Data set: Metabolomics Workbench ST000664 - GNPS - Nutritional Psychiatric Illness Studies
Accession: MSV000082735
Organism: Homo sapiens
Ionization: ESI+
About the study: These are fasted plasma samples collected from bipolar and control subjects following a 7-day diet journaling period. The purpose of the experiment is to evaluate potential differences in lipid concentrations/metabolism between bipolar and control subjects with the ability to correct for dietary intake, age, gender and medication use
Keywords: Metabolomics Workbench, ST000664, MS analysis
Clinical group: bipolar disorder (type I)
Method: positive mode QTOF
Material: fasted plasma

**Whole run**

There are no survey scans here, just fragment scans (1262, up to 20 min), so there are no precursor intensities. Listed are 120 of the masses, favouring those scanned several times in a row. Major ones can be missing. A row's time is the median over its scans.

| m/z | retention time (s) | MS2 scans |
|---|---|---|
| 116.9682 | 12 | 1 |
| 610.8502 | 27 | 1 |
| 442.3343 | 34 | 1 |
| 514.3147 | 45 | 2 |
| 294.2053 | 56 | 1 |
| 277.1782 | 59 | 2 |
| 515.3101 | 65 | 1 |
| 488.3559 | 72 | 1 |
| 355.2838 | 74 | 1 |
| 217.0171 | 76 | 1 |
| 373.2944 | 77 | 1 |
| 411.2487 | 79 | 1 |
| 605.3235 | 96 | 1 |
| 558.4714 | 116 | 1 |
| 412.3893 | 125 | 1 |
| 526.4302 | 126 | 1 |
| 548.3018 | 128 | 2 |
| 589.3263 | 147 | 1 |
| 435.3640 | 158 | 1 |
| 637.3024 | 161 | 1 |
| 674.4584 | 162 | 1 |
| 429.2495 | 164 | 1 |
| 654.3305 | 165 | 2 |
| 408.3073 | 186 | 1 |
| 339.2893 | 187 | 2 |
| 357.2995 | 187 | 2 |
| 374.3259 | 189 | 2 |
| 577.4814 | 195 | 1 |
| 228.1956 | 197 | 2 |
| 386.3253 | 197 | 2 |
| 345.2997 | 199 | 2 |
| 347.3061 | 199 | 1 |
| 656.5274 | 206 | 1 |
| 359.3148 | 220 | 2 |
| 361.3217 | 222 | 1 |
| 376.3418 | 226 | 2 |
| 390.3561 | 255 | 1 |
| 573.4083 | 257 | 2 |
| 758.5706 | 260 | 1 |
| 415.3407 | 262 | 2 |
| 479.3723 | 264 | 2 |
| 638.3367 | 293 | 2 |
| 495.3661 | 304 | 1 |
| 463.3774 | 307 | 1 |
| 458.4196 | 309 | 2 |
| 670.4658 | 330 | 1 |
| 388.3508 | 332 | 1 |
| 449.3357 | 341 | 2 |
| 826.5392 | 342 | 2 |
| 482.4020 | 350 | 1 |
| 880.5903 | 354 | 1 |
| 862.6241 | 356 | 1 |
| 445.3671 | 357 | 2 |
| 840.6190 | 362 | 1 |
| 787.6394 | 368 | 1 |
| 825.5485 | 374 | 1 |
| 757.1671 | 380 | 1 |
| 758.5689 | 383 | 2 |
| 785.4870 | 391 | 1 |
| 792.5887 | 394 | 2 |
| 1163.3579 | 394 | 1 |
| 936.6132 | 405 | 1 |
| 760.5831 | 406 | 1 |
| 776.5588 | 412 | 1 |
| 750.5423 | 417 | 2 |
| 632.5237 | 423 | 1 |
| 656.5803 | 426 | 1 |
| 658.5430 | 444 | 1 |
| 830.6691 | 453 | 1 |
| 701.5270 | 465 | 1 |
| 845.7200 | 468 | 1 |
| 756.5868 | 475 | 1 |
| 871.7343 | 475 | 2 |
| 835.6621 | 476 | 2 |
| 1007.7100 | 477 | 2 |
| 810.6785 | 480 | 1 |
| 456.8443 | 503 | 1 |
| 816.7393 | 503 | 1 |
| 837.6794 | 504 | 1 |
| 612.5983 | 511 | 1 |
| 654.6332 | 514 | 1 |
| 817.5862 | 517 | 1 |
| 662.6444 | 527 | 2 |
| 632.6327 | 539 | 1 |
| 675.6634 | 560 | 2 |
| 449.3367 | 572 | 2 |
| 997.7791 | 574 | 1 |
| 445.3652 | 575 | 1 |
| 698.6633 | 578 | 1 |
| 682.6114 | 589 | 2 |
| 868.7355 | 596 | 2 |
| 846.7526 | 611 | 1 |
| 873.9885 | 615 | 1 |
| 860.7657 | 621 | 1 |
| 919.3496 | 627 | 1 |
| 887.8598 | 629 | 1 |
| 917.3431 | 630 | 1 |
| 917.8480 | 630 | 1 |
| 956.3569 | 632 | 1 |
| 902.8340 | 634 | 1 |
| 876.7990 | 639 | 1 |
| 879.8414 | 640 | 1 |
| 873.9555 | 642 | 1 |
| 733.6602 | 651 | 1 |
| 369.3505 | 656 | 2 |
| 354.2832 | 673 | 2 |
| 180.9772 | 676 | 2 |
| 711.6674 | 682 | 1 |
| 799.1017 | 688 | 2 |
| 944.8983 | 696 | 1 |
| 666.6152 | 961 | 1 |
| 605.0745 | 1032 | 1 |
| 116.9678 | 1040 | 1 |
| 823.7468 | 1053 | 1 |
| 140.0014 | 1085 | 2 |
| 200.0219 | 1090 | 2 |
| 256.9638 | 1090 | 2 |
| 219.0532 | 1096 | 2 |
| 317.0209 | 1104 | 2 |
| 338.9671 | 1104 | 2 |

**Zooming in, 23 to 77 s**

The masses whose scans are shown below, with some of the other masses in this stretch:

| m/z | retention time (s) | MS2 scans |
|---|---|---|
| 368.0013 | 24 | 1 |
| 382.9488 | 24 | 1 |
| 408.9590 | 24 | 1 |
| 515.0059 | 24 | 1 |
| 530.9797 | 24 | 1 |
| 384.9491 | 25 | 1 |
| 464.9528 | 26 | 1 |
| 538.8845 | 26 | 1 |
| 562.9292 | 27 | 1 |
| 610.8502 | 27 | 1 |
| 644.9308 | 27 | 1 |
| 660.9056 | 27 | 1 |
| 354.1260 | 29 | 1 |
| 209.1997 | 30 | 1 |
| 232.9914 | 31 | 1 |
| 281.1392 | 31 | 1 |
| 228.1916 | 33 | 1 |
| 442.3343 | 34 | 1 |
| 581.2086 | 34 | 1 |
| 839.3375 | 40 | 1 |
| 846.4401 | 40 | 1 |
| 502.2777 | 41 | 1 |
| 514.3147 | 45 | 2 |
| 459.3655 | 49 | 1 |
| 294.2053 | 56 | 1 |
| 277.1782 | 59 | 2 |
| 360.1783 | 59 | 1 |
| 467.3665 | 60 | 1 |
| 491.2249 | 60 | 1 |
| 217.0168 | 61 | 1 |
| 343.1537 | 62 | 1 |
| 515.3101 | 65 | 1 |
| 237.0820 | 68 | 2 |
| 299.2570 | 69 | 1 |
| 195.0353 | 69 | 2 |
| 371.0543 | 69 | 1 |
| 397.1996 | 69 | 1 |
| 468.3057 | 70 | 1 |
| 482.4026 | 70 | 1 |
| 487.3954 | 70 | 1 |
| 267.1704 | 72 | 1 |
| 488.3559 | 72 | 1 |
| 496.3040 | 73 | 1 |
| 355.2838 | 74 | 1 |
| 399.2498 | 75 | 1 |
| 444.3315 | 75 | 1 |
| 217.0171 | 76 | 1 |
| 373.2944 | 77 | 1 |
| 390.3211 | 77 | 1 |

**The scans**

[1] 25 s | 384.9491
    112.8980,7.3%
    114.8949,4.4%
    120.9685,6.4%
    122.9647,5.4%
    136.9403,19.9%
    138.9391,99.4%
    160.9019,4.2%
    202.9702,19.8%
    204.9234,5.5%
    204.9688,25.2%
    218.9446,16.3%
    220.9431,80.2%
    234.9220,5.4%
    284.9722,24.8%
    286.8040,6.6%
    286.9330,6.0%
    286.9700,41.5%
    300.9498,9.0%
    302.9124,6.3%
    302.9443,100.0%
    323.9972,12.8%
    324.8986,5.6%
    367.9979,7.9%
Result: Likely inorganic or metal-containing ion.

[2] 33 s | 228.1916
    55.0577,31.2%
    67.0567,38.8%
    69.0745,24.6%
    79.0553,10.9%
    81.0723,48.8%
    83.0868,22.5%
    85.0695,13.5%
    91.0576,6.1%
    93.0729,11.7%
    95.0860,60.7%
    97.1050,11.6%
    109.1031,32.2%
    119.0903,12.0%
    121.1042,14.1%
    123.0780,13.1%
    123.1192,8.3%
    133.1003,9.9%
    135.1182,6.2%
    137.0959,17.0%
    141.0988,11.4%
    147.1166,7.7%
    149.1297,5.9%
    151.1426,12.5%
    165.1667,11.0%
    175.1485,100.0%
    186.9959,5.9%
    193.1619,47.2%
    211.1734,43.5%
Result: Formula: undetermined. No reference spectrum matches.

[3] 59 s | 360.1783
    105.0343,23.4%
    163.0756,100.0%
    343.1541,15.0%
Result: [M+NH4]+ of C20H22O5; a weak lead is Di(propylene glycol) dibenzoate, CC(COCC(C)OC(=O)c1ccccc1)OC(=O)c1ccccc1 or something close to it.
Ranked candidates for C20H22O5 [M+NH4]+: Di(propylene glycol) dibenzoate, CC(COCC(C)OC(=O)c1ccccc1)OC(=O)c1ccccc1: 40% | 3-(3-benzoyloxypropoxy)propyl benzoate, O=C(OCCCOCCCOC(=O)c1ccccc1)c1ccccc1: 8% | 2-(2-benzoyloxypropoxy)propyl benzoate, CC(COC(=O)c1ccccc1)OCC(C)OC(=O)c1ccccc1: 4% | 2-(1-benzoyloxypropan-2-yloxy)propyl benzoate, CC(COC(=O)c1ccccc1)OC(C)COC(=O)c1ccccc1: 3% | not listed: 45%
Peaks: 343.1541 = C20H23O5+ (NH3 lost) | 163.0756 = C10H11O2+ (C10H15NO3 lost) | 105.0343 = C7H5O+

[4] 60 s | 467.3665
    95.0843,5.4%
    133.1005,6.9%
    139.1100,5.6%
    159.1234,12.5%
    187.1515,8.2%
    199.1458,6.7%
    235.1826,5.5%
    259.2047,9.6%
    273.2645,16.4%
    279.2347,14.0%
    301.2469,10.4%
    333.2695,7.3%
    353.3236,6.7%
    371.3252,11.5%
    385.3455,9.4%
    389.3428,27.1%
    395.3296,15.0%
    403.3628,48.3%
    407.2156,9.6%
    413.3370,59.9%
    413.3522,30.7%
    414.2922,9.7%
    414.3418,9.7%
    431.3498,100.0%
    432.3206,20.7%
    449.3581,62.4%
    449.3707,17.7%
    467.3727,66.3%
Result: Losses from the precursor: H2O to 449.3581, 2 H2O to 431.3498, 3 H2O to 413.3370. Small ions: 159.1234 C6H15N4O+. Formula: undetermined. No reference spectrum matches.

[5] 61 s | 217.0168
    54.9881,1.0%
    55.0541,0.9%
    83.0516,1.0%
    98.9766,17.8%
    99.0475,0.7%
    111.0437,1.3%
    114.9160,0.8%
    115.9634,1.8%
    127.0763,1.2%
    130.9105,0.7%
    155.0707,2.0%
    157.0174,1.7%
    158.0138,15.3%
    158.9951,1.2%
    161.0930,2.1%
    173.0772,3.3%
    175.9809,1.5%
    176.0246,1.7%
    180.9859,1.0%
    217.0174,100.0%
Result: Reads as iron adduct ion (FeC10H11NO+).

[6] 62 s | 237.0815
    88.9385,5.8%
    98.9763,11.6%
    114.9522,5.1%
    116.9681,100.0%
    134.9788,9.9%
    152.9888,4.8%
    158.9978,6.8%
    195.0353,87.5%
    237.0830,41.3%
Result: Likely inorganic or metal-containing ion.

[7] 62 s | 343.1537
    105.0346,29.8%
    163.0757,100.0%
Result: Elutes with scan 3, and together they fit one molecule, C20H22O5, as [M+NH4]+ there and [M+H]+ here. Tentatively Di(propylene glycol) dibenzoate, CC(COCC(C)OC(=O)c1ccccc1)OC(=O)c1ccccc1 (C20H22O5, [M+H]+).
Ranked candidates for C20H22O5 [M+H]+: Di(propylene glycol) dibenzoate, CC(COCC(C)OC(=O)c1ccccc1)OC(=O)c1ccccc1: 69% | 2-(2-benzoyloxypropoxy)propyl benzoate, CC(COC(=O)c1ccccc1)OCC(C)OC(=O)c1ccccc1: 9% | 3-(3-benzoyloxypropoxy)propyl benzoate, O=C(OCCCOCCCOC(=O)c1ccccc1)c1ccccc1: 8% | 2-(1-benzoyloxypropan-2-yloxy)propyl benzoate, CC(COC(=O)c1ccccc1)OC(C)COC(=O)c1ccccc1: 8% | not listed: 6%
Peaks: 163.0757 = C10H11O2+ (C10H12O3 lost) | 105.0346 = C7H5O+

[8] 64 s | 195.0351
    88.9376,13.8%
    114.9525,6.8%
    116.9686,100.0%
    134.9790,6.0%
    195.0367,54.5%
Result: Likely inorganic or metal-containing ion.

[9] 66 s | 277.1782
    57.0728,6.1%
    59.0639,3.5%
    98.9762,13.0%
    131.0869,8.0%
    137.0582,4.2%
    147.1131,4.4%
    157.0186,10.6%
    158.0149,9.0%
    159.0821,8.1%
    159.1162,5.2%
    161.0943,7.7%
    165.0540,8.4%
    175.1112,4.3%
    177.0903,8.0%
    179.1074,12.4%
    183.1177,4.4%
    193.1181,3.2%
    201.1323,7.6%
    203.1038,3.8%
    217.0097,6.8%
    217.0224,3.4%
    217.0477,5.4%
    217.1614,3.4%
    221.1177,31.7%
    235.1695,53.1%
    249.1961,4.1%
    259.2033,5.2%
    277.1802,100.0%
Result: C17H25O3+; most likely C17H24O3 as [M+H]+. No structure assigned.
Peaks: 277.1802 = C17H25O3+ (precursor) | 235.1695 = C15H23O2+ (C2H2O lost) | 221.1177 = C13H17O3+ (C4H8 lost) | 183.1177 = C14H15+ | 179.1074 = C11H15O2+ (C6H10O lost) | 177.0903 = C11H13O2+ (C6H12O lost) | 175.1112 = C12H15O+ (C5H10O2 lost) | 165.0540 = C9H9O3+ (C8H16 lost) | 159.1162 = C12H15+ (C5H10O3 lost) | 131.0869 = C10H11+ (C7H14O3 lost)

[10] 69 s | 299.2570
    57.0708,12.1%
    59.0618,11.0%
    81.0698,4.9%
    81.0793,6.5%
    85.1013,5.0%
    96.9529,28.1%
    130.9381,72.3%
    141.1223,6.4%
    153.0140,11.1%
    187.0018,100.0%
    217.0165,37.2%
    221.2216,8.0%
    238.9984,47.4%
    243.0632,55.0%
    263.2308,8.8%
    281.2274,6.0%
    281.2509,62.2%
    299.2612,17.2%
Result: Tentative composition C18H35O3+. Some main peaks are unassigned, so the spectrum may be mixed.

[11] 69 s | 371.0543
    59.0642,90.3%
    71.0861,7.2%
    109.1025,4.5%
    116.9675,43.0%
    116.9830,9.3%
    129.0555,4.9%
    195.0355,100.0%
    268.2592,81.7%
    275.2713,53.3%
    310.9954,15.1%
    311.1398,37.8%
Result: Likely metal adduct ion. This scan alone may not settle the call.

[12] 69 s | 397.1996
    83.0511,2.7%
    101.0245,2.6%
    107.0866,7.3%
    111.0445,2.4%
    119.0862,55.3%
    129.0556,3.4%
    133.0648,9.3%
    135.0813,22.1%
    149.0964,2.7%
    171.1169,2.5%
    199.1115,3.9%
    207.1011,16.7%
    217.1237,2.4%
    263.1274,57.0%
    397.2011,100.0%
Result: Tentative composition C24H29O5+.
Ranked candidates for C24H30O6 [M+H-H2O]+: Dimethyldibenzylidene sorbitol, Cc1ccc(C2OC3COC(c4ccc(C)c(C)c4)OC3C(C(O)CO)O2)cc1C: 10% | Cc1cc(C)cc(C2OC3COC(c4cc(C)cc(C)c4)OC3C(C(O)CO)O2)c1: 3% | not listed: 87%
Peaks: 397.2011 = C24H29O5+ (precursor) | 263.1274 = C15H19O4+ (C9H10O lost) | 217.1237 = C14H17O2+ (C10H12O3 lost) | 207.1011 = C12H15O3+ (C12H14O2 lost) | 199.1115 = C14H15O+ (C10H14O4 lost) | 171.1169 = C13H15+ | 149.0964 = C10H13O+ | 135.0813 = C9H11O+ | 133.0648 = C9H9O+ | 129.0556 = C6H9O3+ | 119.0862 = C9H11+ | 111.0445 = C6H7O2+ | 107.0866 = C8H11+ | 101.0245 = C4H5O3+

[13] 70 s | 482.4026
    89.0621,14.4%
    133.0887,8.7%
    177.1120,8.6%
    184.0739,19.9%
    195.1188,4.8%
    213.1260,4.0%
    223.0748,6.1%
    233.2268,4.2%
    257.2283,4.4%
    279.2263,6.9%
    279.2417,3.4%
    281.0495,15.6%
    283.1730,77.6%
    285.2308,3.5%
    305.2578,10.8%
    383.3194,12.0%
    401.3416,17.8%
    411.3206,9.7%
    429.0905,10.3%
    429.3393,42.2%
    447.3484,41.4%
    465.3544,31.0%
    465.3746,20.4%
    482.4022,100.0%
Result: The ion is C25H56NO7+. This scan alone may not settle the call.

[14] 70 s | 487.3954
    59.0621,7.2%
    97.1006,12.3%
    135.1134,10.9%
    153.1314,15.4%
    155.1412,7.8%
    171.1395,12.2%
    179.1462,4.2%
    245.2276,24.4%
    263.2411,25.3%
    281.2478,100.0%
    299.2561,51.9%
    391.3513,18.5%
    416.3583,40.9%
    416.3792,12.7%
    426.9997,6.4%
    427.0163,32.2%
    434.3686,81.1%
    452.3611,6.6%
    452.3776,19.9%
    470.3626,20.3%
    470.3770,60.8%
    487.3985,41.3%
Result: Tentative composition C28H55O6+. This scan alone may not settle the call.

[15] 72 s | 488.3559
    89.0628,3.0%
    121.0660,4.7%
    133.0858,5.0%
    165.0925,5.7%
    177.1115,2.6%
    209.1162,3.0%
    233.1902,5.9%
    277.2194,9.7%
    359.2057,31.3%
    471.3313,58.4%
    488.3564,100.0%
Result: [M+NH4]+ of C26H46O7, probably CC(C)(C)CC(C)(C)c1ccc(OCCOCCOCCOCCOCCOCCO)cc1.
Ranked candidates for C26H46O7 [M+NH4]+: CC(C)(C)CC(C)(C)c1ccc(OCCOCCOCCOCCOCCOCCO)cc1: 78% | not listed: 22%
Peaks: 488.3564 = C26H50NO7+ (precursor) | 471.3313 = C26H47O7+ (NH3 lost) | 359.2057 = C18H31O7+ from *c1ccc(OCCOCCOCCOCCOCCOCCO)cc1 | 233.1902 = C16H25O+ from *CCOc1ccc(C(C)(C)CC(C)(C)C)cc1 | 209.1162 = C12H17O3+ | 165.0925 = C10H13O2+ | 121.0660 = C8H9O+

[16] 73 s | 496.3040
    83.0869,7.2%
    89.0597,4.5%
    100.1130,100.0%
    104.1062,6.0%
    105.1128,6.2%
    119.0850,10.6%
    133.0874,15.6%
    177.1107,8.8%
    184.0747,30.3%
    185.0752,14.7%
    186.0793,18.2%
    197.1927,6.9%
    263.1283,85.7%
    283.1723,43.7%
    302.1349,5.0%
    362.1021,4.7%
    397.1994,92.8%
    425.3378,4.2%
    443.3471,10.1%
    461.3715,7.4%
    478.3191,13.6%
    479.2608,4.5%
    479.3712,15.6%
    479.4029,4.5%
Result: Small ions: 105.1128 C3H13N4+, 104.1062 C5H14NO+, 100.1130 C6H14N+, 83.0869 C6H11+. Formula: undetermined. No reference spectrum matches.

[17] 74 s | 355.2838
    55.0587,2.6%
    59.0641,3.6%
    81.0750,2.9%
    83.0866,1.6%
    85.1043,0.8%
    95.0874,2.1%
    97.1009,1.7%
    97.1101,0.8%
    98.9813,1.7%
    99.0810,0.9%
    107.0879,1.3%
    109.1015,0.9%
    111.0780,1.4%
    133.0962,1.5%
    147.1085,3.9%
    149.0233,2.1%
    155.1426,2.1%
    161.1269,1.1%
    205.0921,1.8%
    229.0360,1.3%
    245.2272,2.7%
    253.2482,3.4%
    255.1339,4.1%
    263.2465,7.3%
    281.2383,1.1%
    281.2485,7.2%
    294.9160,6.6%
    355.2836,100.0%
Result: Tentative composition C21H39O4+.

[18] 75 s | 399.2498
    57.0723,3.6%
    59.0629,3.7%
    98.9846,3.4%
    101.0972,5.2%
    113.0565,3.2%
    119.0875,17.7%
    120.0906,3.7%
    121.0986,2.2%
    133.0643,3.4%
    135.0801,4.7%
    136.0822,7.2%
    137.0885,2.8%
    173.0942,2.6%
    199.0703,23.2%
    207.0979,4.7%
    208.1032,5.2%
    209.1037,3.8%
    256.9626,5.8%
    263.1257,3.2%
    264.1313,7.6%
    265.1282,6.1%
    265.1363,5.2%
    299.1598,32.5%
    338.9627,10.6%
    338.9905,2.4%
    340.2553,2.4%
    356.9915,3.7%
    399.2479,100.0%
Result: Small ions: 101.0972 C6H13O+. Formula: undetermined. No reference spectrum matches.

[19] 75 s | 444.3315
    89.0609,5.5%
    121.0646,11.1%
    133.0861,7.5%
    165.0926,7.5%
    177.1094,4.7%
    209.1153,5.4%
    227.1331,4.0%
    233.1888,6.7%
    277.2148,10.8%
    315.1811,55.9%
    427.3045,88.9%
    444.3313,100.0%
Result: [M+NH4]+ of C24H42O6, probably CC(C)(C)CC(C)(C)c1ccc(OCCOCCOCCOCCOCCO)cc1.
Ranked candidates for C24H42O6 [M+NH4]+: CC(C)(C)CC(C)(C)c1ccc(OCCOCCOCCOCCOCCO)cc1: 74% | CCCCCC(C)(C)c1ccc(OCCOCCOCCOCCOCCO)cc1: 5% | not listed: 21%
Peaks: 444.3313 = C24H46NO6+ (precursor) | 427.3045 = C24H43O6+ (NH3 lost) | 315.1811 = C16H27O6+ from *c1ccc(OCCOCCOCCOCCOCCO)cc1 | 233.1888 = C16H25O+ from *CCOc1ccc(C(C)(C)CC(C)(C)C)cc1 | 165.0926 = C10H13O2+ | 121.0646 = C8H9O+

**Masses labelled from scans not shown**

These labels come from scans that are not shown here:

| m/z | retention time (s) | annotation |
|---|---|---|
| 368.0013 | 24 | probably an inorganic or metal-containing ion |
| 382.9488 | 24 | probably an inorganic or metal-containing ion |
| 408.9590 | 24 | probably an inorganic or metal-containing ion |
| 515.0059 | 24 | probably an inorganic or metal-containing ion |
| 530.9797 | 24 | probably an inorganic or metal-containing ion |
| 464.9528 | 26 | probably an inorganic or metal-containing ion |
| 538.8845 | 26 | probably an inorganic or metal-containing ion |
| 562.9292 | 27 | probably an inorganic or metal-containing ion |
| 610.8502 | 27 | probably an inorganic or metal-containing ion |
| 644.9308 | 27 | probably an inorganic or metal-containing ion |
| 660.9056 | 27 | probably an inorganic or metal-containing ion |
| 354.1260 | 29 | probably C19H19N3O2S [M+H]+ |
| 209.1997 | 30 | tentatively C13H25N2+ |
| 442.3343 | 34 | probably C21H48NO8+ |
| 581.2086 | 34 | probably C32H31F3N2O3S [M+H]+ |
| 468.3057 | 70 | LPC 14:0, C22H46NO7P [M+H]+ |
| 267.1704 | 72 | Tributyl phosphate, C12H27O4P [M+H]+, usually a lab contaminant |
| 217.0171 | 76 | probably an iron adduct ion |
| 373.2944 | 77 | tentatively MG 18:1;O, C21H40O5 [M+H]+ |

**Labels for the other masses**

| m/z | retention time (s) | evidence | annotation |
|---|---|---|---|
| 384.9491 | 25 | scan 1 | probably an inorganic or metal-containing ion |
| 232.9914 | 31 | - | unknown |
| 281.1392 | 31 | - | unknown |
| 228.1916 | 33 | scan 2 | unknown |
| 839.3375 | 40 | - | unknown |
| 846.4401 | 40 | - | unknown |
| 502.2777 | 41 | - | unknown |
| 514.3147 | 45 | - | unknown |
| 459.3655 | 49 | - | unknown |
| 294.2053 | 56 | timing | probably [M+NH4]+ of the molecule that gives 277.1782 (C17H24O3) |
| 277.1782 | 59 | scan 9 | probably C17H24O3 [M+H]+ |
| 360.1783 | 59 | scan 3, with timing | probably [M+NH4]+ of the molecule that gives 343.1537 (tentatively Di(propylene glycol) dibenzoate), usually a lab contaminant |
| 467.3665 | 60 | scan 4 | unknown |
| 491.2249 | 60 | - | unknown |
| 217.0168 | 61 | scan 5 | probably an iron adduct ion |
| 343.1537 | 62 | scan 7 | tentatively Di(propylene glycol) dibenzoate, C20H22O5 [M+H]+, usually a lab contaminant |
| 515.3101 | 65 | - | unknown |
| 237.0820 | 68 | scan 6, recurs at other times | probably an inorganic or metal-containing ion (perhaps background, or a peak's tail) |
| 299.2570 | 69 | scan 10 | tentatively C18H35O3+ (the spectrum may be mixed) |
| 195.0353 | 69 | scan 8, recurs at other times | probably an inorganic or metal-containing ion (perhaps background, or a peak's tail) |
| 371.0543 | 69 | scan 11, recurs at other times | probably a metal adduct ion (perhaps background, or a peak's tail) |
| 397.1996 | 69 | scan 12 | tentatively C24H29O5+ |
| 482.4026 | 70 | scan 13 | probably C25H56NO7+ |
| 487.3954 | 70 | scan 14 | tentatively C28H55O6+ |
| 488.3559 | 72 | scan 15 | likely CC(C)(C)CC(C)(C)c1ccc(OCCOCCOCCOCCOCCOCCO)cc1, C26H46O7 [M+NH4]+, usually a lab contaminant |
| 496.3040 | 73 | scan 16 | unknown |
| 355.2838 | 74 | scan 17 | tentatively C21H39O4+ |
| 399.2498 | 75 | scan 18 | unknown |
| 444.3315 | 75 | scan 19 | likely CC(C)(C)CC(C)(C)c1ccc(OCCOCCOCCOCCOCCO)cc1, C24H42O6 [M+NH4]+, usually a lab contaminant |
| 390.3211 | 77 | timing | probably [M+NH4]+ of the molecule that gives 373.2944 (tentatively MG 18:1;O) |

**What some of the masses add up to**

- At 59 s, 2 masses probably come from one molecule, C17H24O3: 277.1782 [M+H]+ and 294.2053 [M+NH4]+.
- At 62 s, 2 masses probably come from one molecule, tentatively Di(propylene glycol) dibenzoate (C20H22O5), usually a lab contaminant: 343.1537 [M+H]+ and 360.1783 [M+NH4]+.
- At 77 s, 2 masses probably come from one molecule, tentatively MG 18:1;O (C21H40O5): 373.2944 [M+H]+ and 390.3211 [M+NH4]+.